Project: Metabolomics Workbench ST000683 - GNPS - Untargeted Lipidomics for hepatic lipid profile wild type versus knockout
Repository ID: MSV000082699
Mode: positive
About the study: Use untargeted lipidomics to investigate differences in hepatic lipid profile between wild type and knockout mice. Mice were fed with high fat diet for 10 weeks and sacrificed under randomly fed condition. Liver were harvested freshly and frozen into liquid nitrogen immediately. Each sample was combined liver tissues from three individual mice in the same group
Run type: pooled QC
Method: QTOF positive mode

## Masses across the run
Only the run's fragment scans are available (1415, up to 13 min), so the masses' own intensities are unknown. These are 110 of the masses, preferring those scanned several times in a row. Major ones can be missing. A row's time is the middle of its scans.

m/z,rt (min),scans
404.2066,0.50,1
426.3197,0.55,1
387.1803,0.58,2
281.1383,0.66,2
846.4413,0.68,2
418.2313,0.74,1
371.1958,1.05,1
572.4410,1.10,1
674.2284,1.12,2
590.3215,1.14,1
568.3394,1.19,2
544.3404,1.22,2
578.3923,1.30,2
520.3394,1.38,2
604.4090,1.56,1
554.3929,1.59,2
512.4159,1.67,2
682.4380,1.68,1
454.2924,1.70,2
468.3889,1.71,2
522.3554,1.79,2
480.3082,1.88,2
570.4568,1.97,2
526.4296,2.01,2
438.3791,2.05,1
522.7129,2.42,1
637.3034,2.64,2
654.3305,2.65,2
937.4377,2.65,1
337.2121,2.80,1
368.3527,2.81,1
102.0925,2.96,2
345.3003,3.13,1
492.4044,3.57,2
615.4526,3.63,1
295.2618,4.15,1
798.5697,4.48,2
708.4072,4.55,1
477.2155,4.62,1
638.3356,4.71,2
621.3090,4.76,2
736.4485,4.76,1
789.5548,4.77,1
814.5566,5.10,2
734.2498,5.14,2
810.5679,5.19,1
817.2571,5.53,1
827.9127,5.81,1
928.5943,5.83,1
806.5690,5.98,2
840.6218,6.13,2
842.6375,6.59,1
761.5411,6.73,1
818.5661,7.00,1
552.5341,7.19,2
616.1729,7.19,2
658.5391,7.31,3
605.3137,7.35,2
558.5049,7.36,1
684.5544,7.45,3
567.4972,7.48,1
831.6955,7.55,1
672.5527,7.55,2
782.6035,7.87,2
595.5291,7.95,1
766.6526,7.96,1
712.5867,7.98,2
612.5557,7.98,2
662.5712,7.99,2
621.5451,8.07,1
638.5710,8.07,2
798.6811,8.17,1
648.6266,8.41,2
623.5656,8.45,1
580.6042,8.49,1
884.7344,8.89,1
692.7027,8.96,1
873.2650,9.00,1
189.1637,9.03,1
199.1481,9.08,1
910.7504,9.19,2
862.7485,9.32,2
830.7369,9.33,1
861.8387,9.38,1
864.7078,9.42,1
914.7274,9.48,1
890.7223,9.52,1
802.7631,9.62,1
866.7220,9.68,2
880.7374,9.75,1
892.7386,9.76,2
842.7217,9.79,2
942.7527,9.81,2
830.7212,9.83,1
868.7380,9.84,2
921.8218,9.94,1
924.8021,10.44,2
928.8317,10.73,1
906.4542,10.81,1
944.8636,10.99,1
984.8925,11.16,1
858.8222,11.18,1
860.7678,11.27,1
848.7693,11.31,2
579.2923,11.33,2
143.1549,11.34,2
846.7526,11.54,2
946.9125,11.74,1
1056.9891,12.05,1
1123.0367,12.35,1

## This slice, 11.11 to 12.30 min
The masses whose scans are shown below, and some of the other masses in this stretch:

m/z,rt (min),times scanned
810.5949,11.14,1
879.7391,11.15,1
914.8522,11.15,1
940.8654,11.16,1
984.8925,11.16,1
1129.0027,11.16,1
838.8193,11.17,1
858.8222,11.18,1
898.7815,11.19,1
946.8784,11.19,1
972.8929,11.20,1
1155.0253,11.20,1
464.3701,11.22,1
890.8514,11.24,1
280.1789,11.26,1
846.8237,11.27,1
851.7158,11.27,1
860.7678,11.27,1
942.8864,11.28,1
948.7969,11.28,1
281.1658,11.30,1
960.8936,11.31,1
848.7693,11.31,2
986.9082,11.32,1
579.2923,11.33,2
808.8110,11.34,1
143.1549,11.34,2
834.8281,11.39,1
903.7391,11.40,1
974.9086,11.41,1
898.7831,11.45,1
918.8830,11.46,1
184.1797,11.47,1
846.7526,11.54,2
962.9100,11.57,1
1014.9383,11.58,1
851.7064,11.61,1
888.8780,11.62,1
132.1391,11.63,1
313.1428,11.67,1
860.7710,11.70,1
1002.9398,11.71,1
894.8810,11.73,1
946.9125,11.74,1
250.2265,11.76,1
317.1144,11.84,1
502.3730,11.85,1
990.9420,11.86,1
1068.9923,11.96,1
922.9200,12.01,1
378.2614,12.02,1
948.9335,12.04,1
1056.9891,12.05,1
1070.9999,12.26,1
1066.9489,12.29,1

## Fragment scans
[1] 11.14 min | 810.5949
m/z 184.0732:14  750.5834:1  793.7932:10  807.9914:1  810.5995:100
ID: Best ion formula, uncertain: C46H85NO8P+. A better scan would help confirm this.
Annotated peaks:
  810.5995 precursor
  750.5834 C44H81NO6P+ (C2H4O2 lost)
  184.0732 C5H15NO4P+

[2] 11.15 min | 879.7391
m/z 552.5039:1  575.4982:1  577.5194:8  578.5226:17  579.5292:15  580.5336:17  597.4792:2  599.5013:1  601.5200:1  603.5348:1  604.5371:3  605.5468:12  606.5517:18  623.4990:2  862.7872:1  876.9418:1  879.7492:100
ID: Best ion formula, uncertain: C55H100NaO6+. This spectrum alone may not be enough to confirm it.
Annotated peaks:
  879.7492 precursor
  623.4990 C39H68NaO4+
  605.5468 C37H74NaO4+
  579.5292 C35H72NaO4+
  575.4982 C35H68NaO4+

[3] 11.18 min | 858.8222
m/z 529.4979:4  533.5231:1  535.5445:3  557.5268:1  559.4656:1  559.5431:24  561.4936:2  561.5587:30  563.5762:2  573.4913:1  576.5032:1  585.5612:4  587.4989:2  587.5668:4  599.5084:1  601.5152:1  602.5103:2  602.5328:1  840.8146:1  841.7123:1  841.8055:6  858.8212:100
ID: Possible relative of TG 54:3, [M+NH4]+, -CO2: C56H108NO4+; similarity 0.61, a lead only.

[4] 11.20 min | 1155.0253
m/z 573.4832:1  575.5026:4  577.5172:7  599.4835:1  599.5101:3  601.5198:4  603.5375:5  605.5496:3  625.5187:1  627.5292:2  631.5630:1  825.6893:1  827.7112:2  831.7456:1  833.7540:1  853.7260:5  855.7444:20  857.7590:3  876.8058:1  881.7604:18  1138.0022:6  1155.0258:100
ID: C73H136NO8+; most likely C73H132O8 as [M+NH4]+. No structure assigned. Likely class: Glycerolipids.
Annotated peaks:
  1155.0258 precursor
  1138.0022 C73H133O8+ (NH3 lost)
  881.7604 C57H101O6+
  876.8058 C55H106NO6+
  857.7590 C55H101O6+
  855.7444 C55H99O6+
  853.7260 C55H97O6+
  831.7456 C53H99O6+
  827.7112 C53H95O6+
Candidates for C73H132O8 [M+NH4]+, with the chance of each:
  CCCCCC=CCC=CCCCCCCCC(=O)OCC(COC(=O)CCCCCCCC=CCC=CCCCCC)OC(=O)CCCCCCCC(CCCCCCCCC)OC(=O)CCCCCCCCCCCCCCC, p=0.22
  CCCCCC=CCC=CCCCCCCCC(=O)OCC(COC(=O)CCCCCCCC=CCC=CCCCCC)OC(=O)CCCCCC(CCCCCCCCCCC)OC(=O)CCCCCCCCCCCCCCC, p=0.18
  CCCCCC=CCC=CCCCCCCCC(=O)OCC(COC(=O)CCCCCCCC=CCC=CCCCCC)OC(=O)CCCC(CCCCCCCCCCCCC)OC(=O)CCCCCCCCCCCCCCC, p=0.13
  none of these, p=0.47

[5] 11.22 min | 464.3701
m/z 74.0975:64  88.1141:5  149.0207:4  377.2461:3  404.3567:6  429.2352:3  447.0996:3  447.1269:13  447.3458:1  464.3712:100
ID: Best ion formula, uncertain: C28H50NO4+. A better scan would help confirm this.
Annotated peaks:
  464.3712 precursor
  74.0975 C4H12N+

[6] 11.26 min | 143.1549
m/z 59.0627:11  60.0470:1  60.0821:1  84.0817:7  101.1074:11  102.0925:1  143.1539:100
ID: Best ion formula, uncertain: C8H19N2+. A better scan would help confirm this.
Annotated peaks:
  143.1539 precursor
  101.1074 C5H13N2+ (C3H6 lost)
  84.0817 C5H10N+ (C3H9N lost)

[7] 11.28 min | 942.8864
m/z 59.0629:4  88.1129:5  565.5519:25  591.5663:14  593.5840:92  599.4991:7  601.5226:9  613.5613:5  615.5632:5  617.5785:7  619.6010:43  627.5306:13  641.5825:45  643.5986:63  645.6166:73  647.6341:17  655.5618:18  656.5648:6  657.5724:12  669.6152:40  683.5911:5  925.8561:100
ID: Best ion formula, uncertain: C61H116NO5+.
Annotated peaks:
  925.8561 C61H113O5+ (NH3 lost)
  669.6152 C45H81O3+
  657.5724 C42H75NO4+•
  647.6341 C43H83O3+
  645.6166 C43H81O3+
  619.6010 C41H79O3+
  601.5226 C39H69O4+
  593.5840 C39H77O3+

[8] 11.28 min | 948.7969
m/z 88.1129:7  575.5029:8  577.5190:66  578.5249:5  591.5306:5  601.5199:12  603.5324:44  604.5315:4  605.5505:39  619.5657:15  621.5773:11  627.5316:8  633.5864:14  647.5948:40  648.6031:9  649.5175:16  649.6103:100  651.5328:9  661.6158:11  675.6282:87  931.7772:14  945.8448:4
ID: [M+NH4]+ of TG 58:8, C61H102O6 (rule-based lipid annotation).
Annotated peaks:
  931.7772 C61H103O6+ (NH3 lost)
  675.6282 C44H83O4+
  661.6158 C43H81O4+
  651.5328 C43H71O4+
  649.6103 C42H81O4+
  649.5175 C43H69O4+
  647.5948 C42H79O4+
  633.5864 C44H75NO+•
  627.5316 C41H71O4+
  619.5657 C40H75O4+
  605.5505 C39H73O4+
  604.5315 C38H70NO4+
  603.5324 C39H71O4+
  601.5199 C39H69O4+
  577.5190 C37H69O4+
  575.5029 C37H67O4+
  88.1129 C5H14N+

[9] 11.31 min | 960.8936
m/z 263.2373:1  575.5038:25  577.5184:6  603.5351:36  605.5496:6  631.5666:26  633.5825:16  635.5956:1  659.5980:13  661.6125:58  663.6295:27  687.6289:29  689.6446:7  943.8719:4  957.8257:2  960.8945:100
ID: triacylglycerol; TG 58:2; C61H114O6; [M+NH4]+. Sum composition; the individual chains are not resolved.
Annotated peaks:
  960.8945 precursor
  943.8719 C61H115O6+ (NH3 lost)
  689.6446 C45H85O4+
  687.6289 C45H83O4+
  663.6295 C43H83O4+
  661.6125 C43H81O4+
  659.5980 C43H79O4+
  633.5825 C41H77O4+
  631.5666 C41H75O4+
  605.5496 C39H73O4+
  603.5351 C39H71O4+
  577.5184 C37H69O4+
  575.5038 C37H67O4+

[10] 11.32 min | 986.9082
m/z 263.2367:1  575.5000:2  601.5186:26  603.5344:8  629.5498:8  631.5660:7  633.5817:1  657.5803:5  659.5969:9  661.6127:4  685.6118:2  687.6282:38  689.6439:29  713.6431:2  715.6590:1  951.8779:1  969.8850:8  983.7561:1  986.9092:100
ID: Lipid: TG 60:3 (C63H116O6, [M+NH4]+). Sum composition; the individual chains are not resolved.
Annotated peaks:
  986.9092 precursor
  969.8850 C63H117O6+ (NH3 lost)
  713.6431 C47H85O4+
  689.6439 C45H85O4+
  687.6282 C45H83O4+
  685.6118 C45H81O4+
  661.6127 C43H81O4+
  659.5969 C43H79O4+
  657.5803 C43H77O4+
  631.5660 C41H75O4+
  629.5498 C41H73O4+
  603.5344 C39H71O4+
  601.5186 C39H69O4+

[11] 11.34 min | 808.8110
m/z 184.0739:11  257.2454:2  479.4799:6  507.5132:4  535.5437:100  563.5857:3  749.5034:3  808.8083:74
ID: C52H106NO4+; most likely C52H102O4 as [M+NH4]+. No structure assigned. Likely class: Fatty Acyls.
Annotated peaks:
  808.8083 precursor
  535.5437 C36H71O2+
  479.4799 C32H63O2+
Candidates for C52H102O4 [M+NH4]+, with the chance of each:
  2-hexadecanoyloxyicosyl hexadecanoate, CCCCCCCCCCCCCCCCCCC(COC(=O)CCCCCCCCCCCCCCC)OC(=O)CCCCCCCCCCCCCCC, p=0.14
  CCCCCCCCCCCCCCCCCCOC(=O)CCCCCCCCCCC(CCCCCC)OC(=O)CCCCCCCCCCCCCCC (in silico), p=0.03
  none of these, p=0.83

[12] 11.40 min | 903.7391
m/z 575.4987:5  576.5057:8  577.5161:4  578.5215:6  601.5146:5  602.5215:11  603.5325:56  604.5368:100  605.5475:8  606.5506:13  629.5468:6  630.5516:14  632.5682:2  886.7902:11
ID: Best ion formula, uncertain: C57H100NaO6+.
Annotated peaks:
  601.5146 C37H70NaO4+
  575.4987 C35H68NaO4+

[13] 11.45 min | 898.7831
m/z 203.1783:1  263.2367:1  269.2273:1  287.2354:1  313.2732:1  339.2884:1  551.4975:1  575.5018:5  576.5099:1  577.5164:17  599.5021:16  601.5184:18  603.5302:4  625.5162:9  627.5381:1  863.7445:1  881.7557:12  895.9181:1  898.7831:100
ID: [M+NH4]+ of TG 54:5, C57H100O6 (rule-based lipid annotation). Sum composition; the individual chains are not resolved.
Annotated peaks:
  898.7831 precursor
  881.7557 C57H101O6+ (NH3 lost)
  863.7445 C57H99O5+ (H2O + NH3 lost)
  627.5381 C41H71O4+
  625.5162 C41H69O4+
  601.5184 C39H69O4+
  599.5021 C39H67O4+
  577.5164 C37H69O4+
  575.5018 C37H67O4+
  339.2884 C21H39O3+
  313.2732 C19H37O3+
  287.2354 C20H31O+

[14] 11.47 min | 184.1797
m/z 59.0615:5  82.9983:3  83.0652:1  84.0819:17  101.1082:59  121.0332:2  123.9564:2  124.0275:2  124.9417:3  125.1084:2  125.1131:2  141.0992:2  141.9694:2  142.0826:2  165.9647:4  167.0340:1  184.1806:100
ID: Best ion formula, uncertain: C10H22N3+.
Annotated peaks:
  184.1806 precursor
  101.1082 C5H13N2+ (C5H9N lost)
  84.0819 C5H10N+
  59.0615 C2H7N2+

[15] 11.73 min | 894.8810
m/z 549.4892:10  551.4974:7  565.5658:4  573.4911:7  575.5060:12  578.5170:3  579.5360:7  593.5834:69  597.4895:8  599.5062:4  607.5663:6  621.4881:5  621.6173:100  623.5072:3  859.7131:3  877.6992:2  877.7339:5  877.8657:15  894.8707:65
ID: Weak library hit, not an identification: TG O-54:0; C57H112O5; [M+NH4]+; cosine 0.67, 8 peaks.

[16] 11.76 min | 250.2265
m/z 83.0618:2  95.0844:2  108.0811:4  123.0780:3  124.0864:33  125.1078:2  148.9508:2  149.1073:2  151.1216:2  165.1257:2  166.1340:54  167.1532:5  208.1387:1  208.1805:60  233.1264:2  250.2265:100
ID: C15H28N3+; most likely C15H27N3 as [M+H]+. No structure assigned.
Annotated peaks:
  250.2265 precursor
  208.1805 C12H22N3+ (C3H6 lost)
  166.1340 C9H16N3+ (C6H12 lost)
  124.0864 C6H10N3+
  108.0811 C7H10N+

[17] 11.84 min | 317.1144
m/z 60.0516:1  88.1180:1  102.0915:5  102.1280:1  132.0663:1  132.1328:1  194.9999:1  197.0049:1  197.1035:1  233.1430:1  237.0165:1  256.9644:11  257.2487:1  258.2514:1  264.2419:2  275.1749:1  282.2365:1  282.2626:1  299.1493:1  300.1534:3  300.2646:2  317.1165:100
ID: Small ions: 132.0663 C5H10NO3+, 102.1280 C6H16N+.

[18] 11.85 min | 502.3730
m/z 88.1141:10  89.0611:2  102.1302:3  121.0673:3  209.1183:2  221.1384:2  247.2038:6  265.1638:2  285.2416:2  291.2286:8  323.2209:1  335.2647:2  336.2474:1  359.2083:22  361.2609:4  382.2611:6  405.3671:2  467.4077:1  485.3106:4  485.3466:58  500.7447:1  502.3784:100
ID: Mass differences fit NH3 to 485.3466.

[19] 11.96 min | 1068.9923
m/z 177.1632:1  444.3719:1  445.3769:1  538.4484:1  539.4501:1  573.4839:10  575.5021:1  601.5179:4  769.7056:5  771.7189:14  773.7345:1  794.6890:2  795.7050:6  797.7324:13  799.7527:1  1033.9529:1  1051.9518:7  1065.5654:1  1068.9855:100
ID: Best ion formula, uncertain: C69H130NO6+.

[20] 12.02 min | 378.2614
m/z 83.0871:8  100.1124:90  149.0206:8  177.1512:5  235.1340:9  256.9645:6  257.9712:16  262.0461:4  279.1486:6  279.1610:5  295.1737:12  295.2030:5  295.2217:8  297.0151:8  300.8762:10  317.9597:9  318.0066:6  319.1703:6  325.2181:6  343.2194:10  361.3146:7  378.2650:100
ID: Tentative formulas, best first: C22H36NO4+ 0.10. Small ions: 100.1124 C6H14N+.

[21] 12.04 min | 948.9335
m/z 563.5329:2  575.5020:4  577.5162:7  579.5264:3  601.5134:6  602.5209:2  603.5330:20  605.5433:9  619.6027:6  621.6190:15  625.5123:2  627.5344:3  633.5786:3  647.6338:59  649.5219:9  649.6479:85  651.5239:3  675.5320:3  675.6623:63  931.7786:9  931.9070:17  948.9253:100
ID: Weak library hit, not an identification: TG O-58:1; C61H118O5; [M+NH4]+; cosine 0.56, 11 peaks. Mass differences fit NH3 to 931.9070.

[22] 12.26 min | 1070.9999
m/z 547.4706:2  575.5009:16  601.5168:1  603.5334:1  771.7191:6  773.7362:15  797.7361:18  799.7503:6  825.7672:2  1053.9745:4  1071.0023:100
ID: Best ion formula, uncertain: C69H132NO6+.
Annotated peaks:
  1071.0023 precursor
  1053.9745 C69H129O6+ (NH3 lost)
  825.7672 C55H101O4+
  799.7503 C53H99O4+
  797.7361 C53H97O4+
  773.7362 C51H97O4+
  771.7191 C51H95O4+
  601.5168 C39H69O4+

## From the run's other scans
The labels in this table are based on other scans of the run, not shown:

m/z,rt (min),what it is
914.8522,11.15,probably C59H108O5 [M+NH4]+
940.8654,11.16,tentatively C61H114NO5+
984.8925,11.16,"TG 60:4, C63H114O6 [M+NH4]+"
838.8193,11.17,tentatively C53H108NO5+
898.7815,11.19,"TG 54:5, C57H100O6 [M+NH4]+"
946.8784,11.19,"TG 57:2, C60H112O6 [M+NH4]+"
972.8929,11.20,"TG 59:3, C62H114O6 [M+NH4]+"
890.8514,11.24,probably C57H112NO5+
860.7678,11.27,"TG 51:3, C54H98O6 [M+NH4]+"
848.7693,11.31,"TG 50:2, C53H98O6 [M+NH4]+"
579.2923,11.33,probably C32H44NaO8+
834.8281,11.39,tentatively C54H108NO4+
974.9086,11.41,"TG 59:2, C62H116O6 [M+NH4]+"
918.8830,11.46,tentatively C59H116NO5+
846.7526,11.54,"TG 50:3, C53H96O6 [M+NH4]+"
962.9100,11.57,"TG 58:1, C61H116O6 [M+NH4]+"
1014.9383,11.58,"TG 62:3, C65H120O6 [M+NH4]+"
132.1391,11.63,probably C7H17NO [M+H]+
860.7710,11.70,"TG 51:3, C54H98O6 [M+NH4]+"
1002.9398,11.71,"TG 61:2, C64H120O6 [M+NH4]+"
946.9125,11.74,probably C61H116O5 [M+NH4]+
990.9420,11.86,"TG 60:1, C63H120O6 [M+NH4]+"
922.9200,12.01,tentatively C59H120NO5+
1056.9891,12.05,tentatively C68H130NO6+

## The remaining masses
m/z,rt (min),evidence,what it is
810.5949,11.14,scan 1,tentatively C46H85NO8P+
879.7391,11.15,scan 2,tentatively C55H100NaO6+
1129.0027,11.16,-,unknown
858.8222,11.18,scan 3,unknown
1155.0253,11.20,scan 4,probably C73H132O8 [M+NH4]+
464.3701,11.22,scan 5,tentatively C28H50NO4+
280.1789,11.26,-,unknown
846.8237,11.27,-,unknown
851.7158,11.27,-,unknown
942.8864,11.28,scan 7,tentatively C61H116NO5+
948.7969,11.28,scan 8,"TG 58:8, C61H102O6 [M+NH4]+"
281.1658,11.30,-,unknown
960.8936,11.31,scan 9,"TG 58:2, C61H114O6 [M+NH4]+"
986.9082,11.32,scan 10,"TG 60:3, C63H116O6 [M+NH4]+"
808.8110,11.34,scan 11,probably C52H102O4 [M+NH4]+
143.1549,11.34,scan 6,tentatively C8H19N2+
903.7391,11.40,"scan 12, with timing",probably [M+Na]+ of the molecule that gives 898.7831 (TG 54:5)
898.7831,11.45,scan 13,"TG 54:5, C57H100O6 [M+NH4]+"
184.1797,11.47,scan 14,tentatively C10H22N3+
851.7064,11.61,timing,probably [M+Na]+ of the molecule that gives 846.7526 (TG 50:3)
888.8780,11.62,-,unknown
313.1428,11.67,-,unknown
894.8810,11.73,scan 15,unknown
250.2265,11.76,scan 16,probably C15H27N3 [M+H]+
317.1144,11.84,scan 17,unknown
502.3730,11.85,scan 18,unknown
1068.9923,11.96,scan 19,tentatively C69H130NO6+
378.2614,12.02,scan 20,unknown
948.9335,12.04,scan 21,unknown
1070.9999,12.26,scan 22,tentatively C69H132NO6+
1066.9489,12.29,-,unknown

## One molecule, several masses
- At 11.45 min, 2 masses probably come from one molecule, TG 54:5 (C57H100O6): 898.7831 [M+NH4]+ and 903.7391 [M+Na]+.
- At 11.54 min, 2 masses probably come from one molecule, TG 50:3 (C53H96O6): 846.7526 [M+NH4]+ and 851.7064 [M+Na]+.